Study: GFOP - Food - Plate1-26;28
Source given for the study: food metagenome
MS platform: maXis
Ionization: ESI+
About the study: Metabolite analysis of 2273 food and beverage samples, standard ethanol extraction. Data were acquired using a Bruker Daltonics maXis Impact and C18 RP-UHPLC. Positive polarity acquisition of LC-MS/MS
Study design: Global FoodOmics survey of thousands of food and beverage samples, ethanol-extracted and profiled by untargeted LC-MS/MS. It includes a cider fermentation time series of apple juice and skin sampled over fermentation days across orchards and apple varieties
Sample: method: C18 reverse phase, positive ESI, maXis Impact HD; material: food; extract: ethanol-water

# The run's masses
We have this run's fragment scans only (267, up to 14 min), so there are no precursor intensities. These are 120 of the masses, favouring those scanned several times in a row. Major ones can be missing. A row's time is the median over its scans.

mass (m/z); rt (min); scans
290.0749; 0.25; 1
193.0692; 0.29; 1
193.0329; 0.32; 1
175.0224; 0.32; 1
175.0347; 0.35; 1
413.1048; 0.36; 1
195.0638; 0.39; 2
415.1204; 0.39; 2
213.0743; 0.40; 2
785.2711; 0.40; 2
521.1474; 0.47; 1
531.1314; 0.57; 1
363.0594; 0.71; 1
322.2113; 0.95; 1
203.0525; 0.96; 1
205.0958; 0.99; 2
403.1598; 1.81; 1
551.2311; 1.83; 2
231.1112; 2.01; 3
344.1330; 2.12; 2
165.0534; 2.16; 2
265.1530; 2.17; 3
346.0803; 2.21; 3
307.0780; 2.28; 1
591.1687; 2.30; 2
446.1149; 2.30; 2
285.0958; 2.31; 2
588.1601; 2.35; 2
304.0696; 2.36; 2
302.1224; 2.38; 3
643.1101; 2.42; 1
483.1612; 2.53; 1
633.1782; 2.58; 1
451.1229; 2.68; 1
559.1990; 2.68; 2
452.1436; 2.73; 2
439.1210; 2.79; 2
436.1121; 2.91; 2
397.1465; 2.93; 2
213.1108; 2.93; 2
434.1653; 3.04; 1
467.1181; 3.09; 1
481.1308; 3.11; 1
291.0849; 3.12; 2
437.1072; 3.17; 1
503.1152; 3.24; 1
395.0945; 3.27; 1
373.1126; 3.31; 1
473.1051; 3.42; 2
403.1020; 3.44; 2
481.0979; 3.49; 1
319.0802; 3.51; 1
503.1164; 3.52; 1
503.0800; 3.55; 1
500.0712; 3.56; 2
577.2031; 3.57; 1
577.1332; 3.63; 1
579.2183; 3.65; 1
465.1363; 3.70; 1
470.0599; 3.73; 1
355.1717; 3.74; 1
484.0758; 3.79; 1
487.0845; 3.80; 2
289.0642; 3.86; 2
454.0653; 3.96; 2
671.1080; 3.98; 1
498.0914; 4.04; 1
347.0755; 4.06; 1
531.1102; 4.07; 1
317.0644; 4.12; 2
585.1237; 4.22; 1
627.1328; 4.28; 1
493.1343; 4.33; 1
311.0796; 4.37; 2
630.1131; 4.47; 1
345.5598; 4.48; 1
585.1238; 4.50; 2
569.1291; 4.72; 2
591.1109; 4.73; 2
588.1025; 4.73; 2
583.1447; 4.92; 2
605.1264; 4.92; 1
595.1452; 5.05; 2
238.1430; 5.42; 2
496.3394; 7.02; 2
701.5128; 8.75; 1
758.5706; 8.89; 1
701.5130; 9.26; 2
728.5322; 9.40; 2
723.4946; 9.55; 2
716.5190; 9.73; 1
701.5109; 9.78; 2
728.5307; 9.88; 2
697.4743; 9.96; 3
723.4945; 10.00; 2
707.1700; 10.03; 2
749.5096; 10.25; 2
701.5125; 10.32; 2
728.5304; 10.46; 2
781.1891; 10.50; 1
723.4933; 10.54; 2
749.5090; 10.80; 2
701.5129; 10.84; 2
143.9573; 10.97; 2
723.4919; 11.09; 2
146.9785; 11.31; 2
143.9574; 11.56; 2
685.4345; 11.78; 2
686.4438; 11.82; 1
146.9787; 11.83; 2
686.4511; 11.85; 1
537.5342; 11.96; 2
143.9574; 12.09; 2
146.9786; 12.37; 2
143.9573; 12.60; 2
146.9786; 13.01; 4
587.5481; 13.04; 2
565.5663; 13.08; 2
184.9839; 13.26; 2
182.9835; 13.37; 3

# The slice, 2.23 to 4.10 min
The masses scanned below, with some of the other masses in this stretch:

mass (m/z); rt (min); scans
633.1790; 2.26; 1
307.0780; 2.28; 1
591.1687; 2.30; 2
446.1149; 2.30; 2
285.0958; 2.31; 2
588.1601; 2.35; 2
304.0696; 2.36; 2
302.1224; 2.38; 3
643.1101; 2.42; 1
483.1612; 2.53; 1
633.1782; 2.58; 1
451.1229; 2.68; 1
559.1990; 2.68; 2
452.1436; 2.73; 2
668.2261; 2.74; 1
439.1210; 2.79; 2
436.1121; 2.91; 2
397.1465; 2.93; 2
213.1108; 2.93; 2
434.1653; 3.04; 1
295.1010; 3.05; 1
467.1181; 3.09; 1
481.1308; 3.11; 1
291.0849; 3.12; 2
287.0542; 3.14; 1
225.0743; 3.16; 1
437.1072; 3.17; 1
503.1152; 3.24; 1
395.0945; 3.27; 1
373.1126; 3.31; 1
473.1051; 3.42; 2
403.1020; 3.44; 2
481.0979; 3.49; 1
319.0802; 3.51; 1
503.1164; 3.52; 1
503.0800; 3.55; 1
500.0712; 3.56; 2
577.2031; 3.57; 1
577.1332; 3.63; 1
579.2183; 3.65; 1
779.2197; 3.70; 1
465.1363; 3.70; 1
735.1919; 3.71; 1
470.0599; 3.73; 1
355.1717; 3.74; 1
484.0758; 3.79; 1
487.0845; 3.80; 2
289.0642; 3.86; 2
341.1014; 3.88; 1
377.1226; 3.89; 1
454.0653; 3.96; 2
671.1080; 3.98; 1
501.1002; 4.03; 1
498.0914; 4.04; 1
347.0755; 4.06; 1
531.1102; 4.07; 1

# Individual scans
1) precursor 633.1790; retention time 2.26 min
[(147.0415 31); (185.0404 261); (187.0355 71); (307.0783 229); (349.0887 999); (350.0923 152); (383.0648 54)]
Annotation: Ion C28H34NaO15+, likely [M+Na]+ of C28H34O15; structure open. Estimated probability 0.91.
Peak assignments:
  185.0404 C6H10NaO5+

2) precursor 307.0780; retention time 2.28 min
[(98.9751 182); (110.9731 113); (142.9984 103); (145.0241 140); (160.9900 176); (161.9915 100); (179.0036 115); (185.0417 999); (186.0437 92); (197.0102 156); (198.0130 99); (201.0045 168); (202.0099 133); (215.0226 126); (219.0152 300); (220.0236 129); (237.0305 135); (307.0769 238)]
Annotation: Ion C13H16NaO7+, likely [M+Na]+ of C13H16O7; structure open.

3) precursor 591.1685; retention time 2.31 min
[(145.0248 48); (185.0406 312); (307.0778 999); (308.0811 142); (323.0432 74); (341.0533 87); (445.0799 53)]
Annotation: Appears at about the same time as scan 2, and the two masses fit one molecule, C13H16O7, as [M+Na]+ there and [2M+Na]+ here. So this ion is probably C26H32NaO14+.
Peak assignments:
  185.0406 C6H10NaO5+
  145.0248 C7H6NaO2+

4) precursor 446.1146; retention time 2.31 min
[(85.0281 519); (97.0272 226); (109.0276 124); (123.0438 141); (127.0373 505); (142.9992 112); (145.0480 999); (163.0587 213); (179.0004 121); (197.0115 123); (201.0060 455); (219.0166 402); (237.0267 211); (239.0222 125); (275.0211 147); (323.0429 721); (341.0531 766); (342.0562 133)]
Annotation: Ranked ion formulas (unconfirmed): C15H28NO10S2+, score 0.18. By mass alone: 85.0281 C4H5O2+.

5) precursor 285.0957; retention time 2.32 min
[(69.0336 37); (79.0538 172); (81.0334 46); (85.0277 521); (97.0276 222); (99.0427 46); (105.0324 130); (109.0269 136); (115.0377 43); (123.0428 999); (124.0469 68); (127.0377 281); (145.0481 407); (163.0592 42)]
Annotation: Appears at about the same time as scan 2, and together they fit one molecule, C13H16O7, as [M+Na]+ there and [M+H]+ here. [M+H]+ of C13H16O7; probably Benzoyl-beta-D-glucoside, O=C(OC1OC(CO)C(O)C(O)C1O)c1ccccc1 or a near isomer. Estimated probability 0.75.
Peak assignments:
  163.0592 C6H11O5+
  145.0481 C6H9O4+
  127.0377 C6H7O3+
  123.0428 C7H7O2+
  115.0377 C5H7O3+
  109.0269 C6H5O2+
  105.0324 C7H5O+
  99.0427 C5H7O2+
  97.0276 C5H5O2+
  85.0277 C4H5O2+
  81.0334 C5H5O+
  79.0538 C6H7+

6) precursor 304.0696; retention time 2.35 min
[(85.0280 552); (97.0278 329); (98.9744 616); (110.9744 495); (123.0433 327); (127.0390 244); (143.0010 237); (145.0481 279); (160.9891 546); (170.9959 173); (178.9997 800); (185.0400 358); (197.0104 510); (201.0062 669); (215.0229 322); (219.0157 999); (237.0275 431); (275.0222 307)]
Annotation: Likely metal adduct ion. Estimated probability 0.57.

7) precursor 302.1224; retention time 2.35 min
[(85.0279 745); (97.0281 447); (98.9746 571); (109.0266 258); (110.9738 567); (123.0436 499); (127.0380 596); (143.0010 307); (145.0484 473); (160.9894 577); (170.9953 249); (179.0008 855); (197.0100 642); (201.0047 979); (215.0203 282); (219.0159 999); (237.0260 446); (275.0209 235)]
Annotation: Appears at about the same time as scan 5, and together they fit one molecule, C13H16O7, as [M+H]+ there and [M+NH4]+ here. The ion is then C13H20NO7+.

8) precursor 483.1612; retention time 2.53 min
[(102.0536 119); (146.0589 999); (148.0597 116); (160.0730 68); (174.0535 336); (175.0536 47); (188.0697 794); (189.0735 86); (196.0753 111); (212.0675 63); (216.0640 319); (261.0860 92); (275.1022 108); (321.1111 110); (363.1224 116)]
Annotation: Ion C21H27N2O11+, likely [M+H]+ of C21H26N2O11; structure open. Estimated probability 0.98.
Peak assignments:
  363.1224 C15H23O10+
  216.0640 C12H10NO3+
  212.0675 C13H10NO2+
  196.0753 C13H10NO+
  188.0697 C11H10NO2+
  174.0535 C10H8NO2+
  160.0730 C10H10NO+
  148.0597 C5H10NO4+
  146.0589 C9H8NO+
  102.0536 C4H8NO2+

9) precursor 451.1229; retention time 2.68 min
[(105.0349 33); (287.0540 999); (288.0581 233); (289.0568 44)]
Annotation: Ion formula probably C19H24NaO11+. Another ion of the same compound would help confirm this.

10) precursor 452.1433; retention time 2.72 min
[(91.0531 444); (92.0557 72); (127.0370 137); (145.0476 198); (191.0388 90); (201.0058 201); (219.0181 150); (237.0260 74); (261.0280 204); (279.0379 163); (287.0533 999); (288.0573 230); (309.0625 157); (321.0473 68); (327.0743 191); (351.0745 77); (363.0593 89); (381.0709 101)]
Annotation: Ranked ion formulas (unconfirmed): C23H22N3O7+, score 0.16.

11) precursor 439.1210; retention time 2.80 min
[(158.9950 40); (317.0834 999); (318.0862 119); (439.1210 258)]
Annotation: Tentatively O=C(OC1OC(COC2OCC(O)C(O)C2O)C(O)C(O)C1O)c1ccccc1 or a related isomer (C18H24O11, [M+Na]+). Estimated probability 0.51.
Possible structures for C18H24O11 [M+Na]+ (probability):
  O=C(OC1OC(COC2OCC(O)C(O)C2O)C(O)C(O)C1O)c1ccccc1, p=0.31
  Paeonicluside, O=Cc1ccccc1OC1OC(COC2OCC(O)C(O)C2O)C(O)C(O)C1O, p=0.05
  O=C(OC1OC(COC2OCC(O)(CO)C2O)C(O)C(O)C1O)c1ccccc1 (in silico), p=0.04
  something else, p=0.60

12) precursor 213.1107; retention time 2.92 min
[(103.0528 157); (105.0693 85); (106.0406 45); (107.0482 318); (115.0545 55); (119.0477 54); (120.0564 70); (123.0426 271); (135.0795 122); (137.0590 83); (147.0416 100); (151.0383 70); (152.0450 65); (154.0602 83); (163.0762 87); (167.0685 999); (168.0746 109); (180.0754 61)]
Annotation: Ion C11H17O4+, likely [M+H]+ of C11H16O4; structure open. Estimated probability 0.99. Class: Phenols.
Peak assignments:
  167.0685 C9H11O3+
  151.0383 C8H7O3+
  147.0416 C9H7O2+
  137.0590 C8H9O2+
  135.0795 C9H11O+
  123.0426 C7H7O2+
  119.0477 C8H7O+
  115.0545 C9H7+
  107.0482 C7H7O+
  105.0693 C8H9+
  103.0528 C8H7+

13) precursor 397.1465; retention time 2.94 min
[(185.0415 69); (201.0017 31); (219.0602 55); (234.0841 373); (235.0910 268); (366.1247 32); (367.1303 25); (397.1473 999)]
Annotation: Tentatively Dihydrosyringin, COc1cc(CCCO)cc(OC)c1OC1OC(CO)C(O)C(O)C1O or a related isomer (C17H26O9, [M+Na]+). Estimated probability 0.54.
Peak assignments:
  397.1473 C17H26NaO9+ precursor
  367.1303 C16H24NaO8+
  235.0910 C11H16NaO4+
  219.0602 C10H12NaO4+
  201.0017 C7H5O7+

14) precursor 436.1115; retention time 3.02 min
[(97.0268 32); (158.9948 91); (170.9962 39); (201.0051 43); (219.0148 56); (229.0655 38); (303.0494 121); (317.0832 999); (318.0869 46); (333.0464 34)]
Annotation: No confident match or formula.

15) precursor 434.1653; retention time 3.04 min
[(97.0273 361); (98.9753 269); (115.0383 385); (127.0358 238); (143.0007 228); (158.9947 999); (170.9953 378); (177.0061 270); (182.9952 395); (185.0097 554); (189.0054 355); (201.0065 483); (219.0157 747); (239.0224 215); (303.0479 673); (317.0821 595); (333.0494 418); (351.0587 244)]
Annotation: Not annotated.

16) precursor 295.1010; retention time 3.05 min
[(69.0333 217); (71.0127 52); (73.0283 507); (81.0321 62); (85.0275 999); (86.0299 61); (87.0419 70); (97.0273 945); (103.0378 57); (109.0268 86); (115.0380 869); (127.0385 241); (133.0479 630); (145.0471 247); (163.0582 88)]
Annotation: Ion formula C11H19O9+; adduct and structure open. Estimated probability 1.00.
Peak assignments:
  163.0582 C6H11O5+
  145.0471 C6H9O4+
  133.0479 C5H9O4+
  127.0385 C6H7O3+
  115.0380 C5H7O3+
  109.0268 C6H5O2+
  103.0378 C4H7O3+
  97.0273 C5H5O2+
  87.0419 C4H7O2+
  85.0275 C4H5O2+
  81.0321 C5H5O+
  73.0283 C3H5O2+
  71.0127 C3H3O2+
  69.0333 C4H5O+

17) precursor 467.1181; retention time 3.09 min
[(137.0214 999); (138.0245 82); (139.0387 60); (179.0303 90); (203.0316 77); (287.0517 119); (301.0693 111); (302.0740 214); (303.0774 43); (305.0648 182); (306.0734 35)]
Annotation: Ion C21H23O12+, likely [M+H]+ of C21H22O12; structure open. Estimated probability 0.95.
Peak assignments:
  305.0648 C15H13O7+
  301.0693 C16H13O6+
  287.0517 C15H11O6+
  203.0316 C11H7O4+
  139.0387 C7H7O3+
  137.0214 C7H5O3+

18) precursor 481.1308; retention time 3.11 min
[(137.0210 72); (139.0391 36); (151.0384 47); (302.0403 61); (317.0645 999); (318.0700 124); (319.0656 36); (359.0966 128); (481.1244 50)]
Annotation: Ion formula probably C20H26NaO12+. This scan alone may not settle the call.

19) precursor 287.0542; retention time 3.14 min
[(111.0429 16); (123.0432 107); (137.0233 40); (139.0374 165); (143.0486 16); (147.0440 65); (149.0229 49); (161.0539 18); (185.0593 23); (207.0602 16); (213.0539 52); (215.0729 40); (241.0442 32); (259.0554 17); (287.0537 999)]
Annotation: Ion formula C15H11O6+; adduct and structure open. Estimated probability 1.00. Class: Flavonoids.
Peak assignments:
  287.0537 C15H11O6+ precursor
  259.0554 C14H11O5+
  213.0539 C13H9O3+
  185.0593 C12H9O2+
  149.0229 C8H5O3+
  147.0440 C9H7O2+
  143.0486 C10H7O+
  139.0374 C7H7O3+
  137.0233 C7H5O3+
  123.0432 C7H7O2+

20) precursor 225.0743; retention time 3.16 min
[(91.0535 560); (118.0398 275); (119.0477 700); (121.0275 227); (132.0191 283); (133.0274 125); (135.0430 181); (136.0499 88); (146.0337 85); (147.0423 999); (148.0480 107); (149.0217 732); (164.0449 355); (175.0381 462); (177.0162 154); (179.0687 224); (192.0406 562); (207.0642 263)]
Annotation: Formula C11H12O5, ion [M+H]+. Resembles Sinapic acid (COc1cc(C=CC(=O)O)cc(OC)c1O) but not peak for peak; possibly an isomer.
Peak assignments:
  207.0642 C11H11O4+
  179.0687 C10H11O3+
  177.0162 C9H5O4+
  175.0381 C10H7O3+
  149.0217 C8H5O3+
  147.0423 C9H7O2+
  135.0430 C8H7O2+
  121.0275 C7H5O2+
  119.0477 C8H7O+
  91.0535 C7H7+

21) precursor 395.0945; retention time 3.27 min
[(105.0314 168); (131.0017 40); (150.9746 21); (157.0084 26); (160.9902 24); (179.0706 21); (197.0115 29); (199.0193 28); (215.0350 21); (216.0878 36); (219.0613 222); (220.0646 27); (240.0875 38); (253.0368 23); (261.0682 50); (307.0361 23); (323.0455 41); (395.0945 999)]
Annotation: [M+Na]+ of C16H20O10; probably O=C(OCC(O)COC1OC(C(=O)O)C(O)C(O)C1O)c1ccccc1 or a near isomer. Estimated probability 0.74. Class: Organooxygen compounds.
Peak assignments:
  395.0945 C16H20NaO10+ precursor
  219.0613 C10H12NaO4+
  199.0193 C6H8NaO6+
  179.0706 C10H11O3+
  157.0084 C4H6NaO5+
Possible structures for C16H20O10 [M+Na]+ (probability):
  O=C(OCC(O)COC1OC(C(=O)O)C(O)C(O)C1O)c1ccccc1, p=0.39
  O=C(OCC(CO)OC1OC(C(=O)O)C(O)C(O)C1O)c1ccccc1 (in silico), p=0.05
  something else, p=0.56

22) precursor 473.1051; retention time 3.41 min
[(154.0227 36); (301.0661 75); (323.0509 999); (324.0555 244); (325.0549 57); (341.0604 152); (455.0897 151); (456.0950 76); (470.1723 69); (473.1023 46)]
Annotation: Ion formula probably C21H22NaO11+. This scan alone may not settle the call. Estimated probability 0.81.
Peak assignments:
  473.1023 C21H22NaO11+ precursor
  455.0897 C21H20NaO10+
  341.0604 C16H14NaO7+

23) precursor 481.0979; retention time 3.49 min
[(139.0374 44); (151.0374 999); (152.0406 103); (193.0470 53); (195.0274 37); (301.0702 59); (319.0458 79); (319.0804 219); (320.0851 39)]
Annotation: Tentatively Myricetin-3-O-galactoside, O=c1c(OC2OC(CO)C(O)C(O)C2O)c(-c2cc(O)c(O)c(O)c2)oc2cc(O)cc(O)c12 or a related isomer (C21H20O13, [M+H]+). Estimated probability 0.68. Class: Flavonoids. Another ion of the same compound would help confirm this.
Peak assignments:
  319.0804 C16H15O7+
  301.0702 C16H13O6+
  193.0470 C10H9O4+
  151.0374 C8H7O3+
  139.0374 C7H7O3+

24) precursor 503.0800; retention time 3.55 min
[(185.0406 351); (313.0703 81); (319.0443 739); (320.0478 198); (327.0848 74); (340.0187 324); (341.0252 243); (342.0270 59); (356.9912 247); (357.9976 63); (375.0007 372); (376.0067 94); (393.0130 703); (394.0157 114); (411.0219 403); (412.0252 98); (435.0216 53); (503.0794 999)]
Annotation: Elutes with scan 23, and together they fit one molecule, C21H20O13, as [M+H]+ there and [M+Na]+ here. [M+Na]+ of C21H20O13; probably Myricetin-3-O-galactoside, O=c1c(OC2OC(CO)C(O)C(O)C2O)c(-c2cc(O)c(O)c(O)c2)oc2cc(O)cc(O)c12 or a near isomer.

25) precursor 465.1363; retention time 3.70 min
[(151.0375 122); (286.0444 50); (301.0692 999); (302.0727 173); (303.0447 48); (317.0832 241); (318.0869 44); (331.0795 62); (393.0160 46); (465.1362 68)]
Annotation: Ion formula probably C22H25O11+. Estimated probability 0.63.
Peak assignments:
  465.1362 C22H25O11+ precursor
  331.0795 C17H15O7+
  317.0832 C13H17O9+
  303.0447 C15H11O7+
  301.0692 C16H13O6+
  151.0375 C8H7O3+

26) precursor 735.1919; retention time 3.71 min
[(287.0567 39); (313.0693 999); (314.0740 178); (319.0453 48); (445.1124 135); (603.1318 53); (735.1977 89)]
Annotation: Ranked ion formulas (unconfirmed): C30H39O21+, score 0.23.

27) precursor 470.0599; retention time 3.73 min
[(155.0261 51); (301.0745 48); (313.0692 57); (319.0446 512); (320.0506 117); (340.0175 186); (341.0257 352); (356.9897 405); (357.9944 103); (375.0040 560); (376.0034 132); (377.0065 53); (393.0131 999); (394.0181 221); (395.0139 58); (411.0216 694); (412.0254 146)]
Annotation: Unknown.

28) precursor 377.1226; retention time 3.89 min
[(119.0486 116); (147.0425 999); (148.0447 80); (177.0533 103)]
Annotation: Ion formula probably C19H21O8+. Estimated probability 0.62.
Peak assignments:
  177.0533 C10H9O3+
  147.0425 C9H7O2+
  119.0486 C8H7O+

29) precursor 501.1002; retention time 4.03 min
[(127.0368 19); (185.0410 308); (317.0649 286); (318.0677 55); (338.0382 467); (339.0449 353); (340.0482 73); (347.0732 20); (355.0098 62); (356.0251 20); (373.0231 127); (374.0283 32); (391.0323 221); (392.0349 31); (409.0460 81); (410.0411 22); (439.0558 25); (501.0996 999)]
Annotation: Ion C22H22NaO12+, likely [M+Na]+ of C22H22O12; structure open. Estimated probability 0.96. Class: Flavonoids.
Peak assignments:
  501.0996 C22H22NaO12+ precursor
  439.0558 C20H16NaO10+
  409.0460 C19H14NaO9+
  339.0449 C16H12NaO7+
  317.0649 C16H13O7+
Possible structures for C22H22O12 [M+Na]+ (probability):
  Rhamnetin 3-galactoside, COc1cc(O)c2c(=O)c(OC3OC(CO)C(O)C(O)C3O)c(-c3ccc(O)c(O)c3)oc2c1, p=0.22
  Isorhamnetin-3-O-glucoside, COc1cc(-c2oc3cc(O)cc(O)c3c(=O)c2OC2OC(CO)C(O)C(O)C2O)ccc1O, p=0.20
  something else, p=0.58

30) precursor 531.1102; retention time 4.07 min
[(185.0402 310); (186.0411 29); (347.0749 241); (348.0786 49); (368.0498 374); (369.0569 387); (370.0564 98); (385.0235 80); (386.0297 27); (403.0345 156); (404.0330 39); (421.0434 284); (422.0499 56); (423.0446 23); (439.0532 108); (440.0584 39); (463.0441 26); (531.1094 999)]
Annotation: [M+Na]+ of C23H24O13; probably Syringetin-3-O-glucoside, COc1cc(-c2oc3cc(O)cc(O)c3c(=O)c2OC2OC(CO)C(O)C(O)C2O)cc(OC)c1O or a near isomer. Estimated probability 0.79. Class: Flavonoids.
Peak assignments:
  531.1094 C23H24NaO13+ precursor
  463.0441 C18H16NaO13+
  347.0749 C17H15O8+
  185.0402 C6H10NaO5+

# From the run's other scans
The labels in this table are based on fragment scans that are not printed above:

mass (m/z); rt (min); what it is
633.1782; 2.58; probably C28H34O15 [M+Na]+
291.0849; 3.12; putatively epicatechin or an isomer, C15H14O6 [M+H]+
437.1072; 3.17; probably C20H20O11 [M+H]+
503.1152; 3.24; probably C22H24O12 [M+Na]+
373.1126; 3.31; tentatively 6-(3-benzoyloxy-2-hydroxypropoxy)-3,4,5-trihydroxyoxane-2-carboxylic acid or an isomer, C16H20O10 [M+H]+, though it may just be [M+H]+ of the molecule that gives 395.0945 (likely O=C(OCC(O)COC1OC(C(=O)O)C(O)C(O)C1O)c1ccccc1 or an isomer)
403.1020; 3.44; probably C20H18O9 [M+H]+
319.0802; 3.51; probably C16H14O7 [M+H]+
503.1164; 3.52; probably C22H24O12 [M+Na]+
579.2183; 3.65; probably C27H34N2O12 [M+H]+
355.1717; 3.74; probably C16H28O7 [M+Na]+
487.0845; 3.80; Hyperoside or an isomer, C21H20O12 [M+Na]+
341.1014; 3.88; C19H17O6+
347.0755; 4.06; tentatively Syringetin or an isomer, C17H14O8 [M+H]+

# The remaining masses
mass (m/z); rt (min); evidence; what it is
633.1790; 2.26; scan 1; probably C28H34O15 [M+Na]+
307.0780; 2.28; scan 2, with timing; probably [M+Na]+ of the molecule that gives 285.0958 (likely Benzoyl-beta-D-glucoside or an isomer)
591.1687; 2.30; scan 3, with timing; probably [2M+Na]+ of the molecule that gives 285.0958 (likely Benzoyl-beta-D-glucoside or an isomer)
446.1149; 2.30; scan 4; unlabelled
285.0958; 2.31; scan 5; likely Benzoyl-beta-D-glucoside or an isomer, C13H16O7 [M+H]+
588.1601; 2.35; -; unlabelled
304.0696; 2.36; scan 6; probably a metal adduct ion
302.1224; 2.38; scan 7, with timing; probably [M+NH4]+ of the molecule that gives 285.0958 (likely Benzoyl-beta-D-glucoside or an isomer)
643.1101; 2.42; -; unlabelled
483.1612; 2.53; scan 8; probably C21H26N2O11 [M+H]+
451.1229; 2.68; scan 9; tentatively C19H24NaO11+
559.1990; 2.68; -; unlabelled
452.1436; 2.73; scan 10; unlabelled
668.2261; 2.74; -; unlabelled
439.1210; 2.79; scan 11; tentatively O=C(OC1OC(COC2OCC(O)C(O)C2O)C(O)C(O)C1O)c1ccccc1 or an isomer, C18H24O11 [M+Na]+
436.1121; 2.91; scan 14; unlabelled
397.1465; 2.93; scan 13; tentatively Dihydrosyringin or an isomer, C17H26O9 [M+Na]+
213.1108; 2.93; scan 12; probably C11H16O4 [M+H]+
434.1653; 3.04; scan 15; unlabelled
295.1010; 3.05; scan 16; C11H19O9+
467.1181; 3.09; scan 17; probably C21H22O12 [M+H]+
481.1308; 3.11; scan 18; tentatively C20H26NaO12+
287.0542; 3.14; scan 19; C15H11O6+
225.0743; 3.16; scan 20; tentatively Sinapic acid or an isomer, C11H12O5 [M+H]+
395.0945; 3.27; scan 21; likely O=C(OCC(O)COC1OC(C(=O)O)C(O)C(O)C1O)c1ccccc1 or an isomer, C16H20O10 [M+Na]+
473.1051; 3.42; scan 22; tentatively C21H22NaO11+
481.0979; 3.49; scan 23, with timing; probably [M+H]+ of the molecule that gives 503.0800 (likely Myricetin-3-O-galactoside or an isomer)
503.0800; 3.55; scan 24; likely Myricetin-3-O-galactoside or an isomer, C21H20O13 [M+Na]+
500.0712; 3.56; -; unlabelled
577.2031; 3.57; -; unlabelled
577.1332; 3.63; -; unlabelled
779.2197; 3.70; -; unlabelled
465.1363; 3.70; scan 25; tentatively C22H25O11+
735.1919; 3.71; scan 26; unlabelled
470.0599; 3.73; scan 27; unlabelled
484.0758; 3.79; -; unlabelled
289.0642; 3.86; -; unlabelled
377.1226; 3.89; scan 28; tentatively C19H21O8+
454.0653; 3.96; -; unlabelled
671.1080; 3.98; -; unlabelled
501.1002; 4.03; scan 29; probably C22H22O12 [M+Na]+
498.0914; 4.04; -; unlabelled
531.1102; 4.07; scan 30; likely Syringetin-3-O-glucoside or an isomer, C23H24O13 [M+Na]+

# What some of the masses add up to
- At 2.31 min, 4 masses probably come from one molecule, likely Benzoyl-beta-D-glucoside or an isomer (C13H16O7): 285.0958 [M+H]+, 307.0780 [M+Na]+, 302.1224 [M+NH4]+ and 591.1687 [2M+Na]+.
- At 3.55 min, 2 masses probably come from one molecule, likely Myricetin-3-O-galactoside or an isomer (C21H20O13): 503.0800 [M+Na]+ and 481.0979 [M+H]+.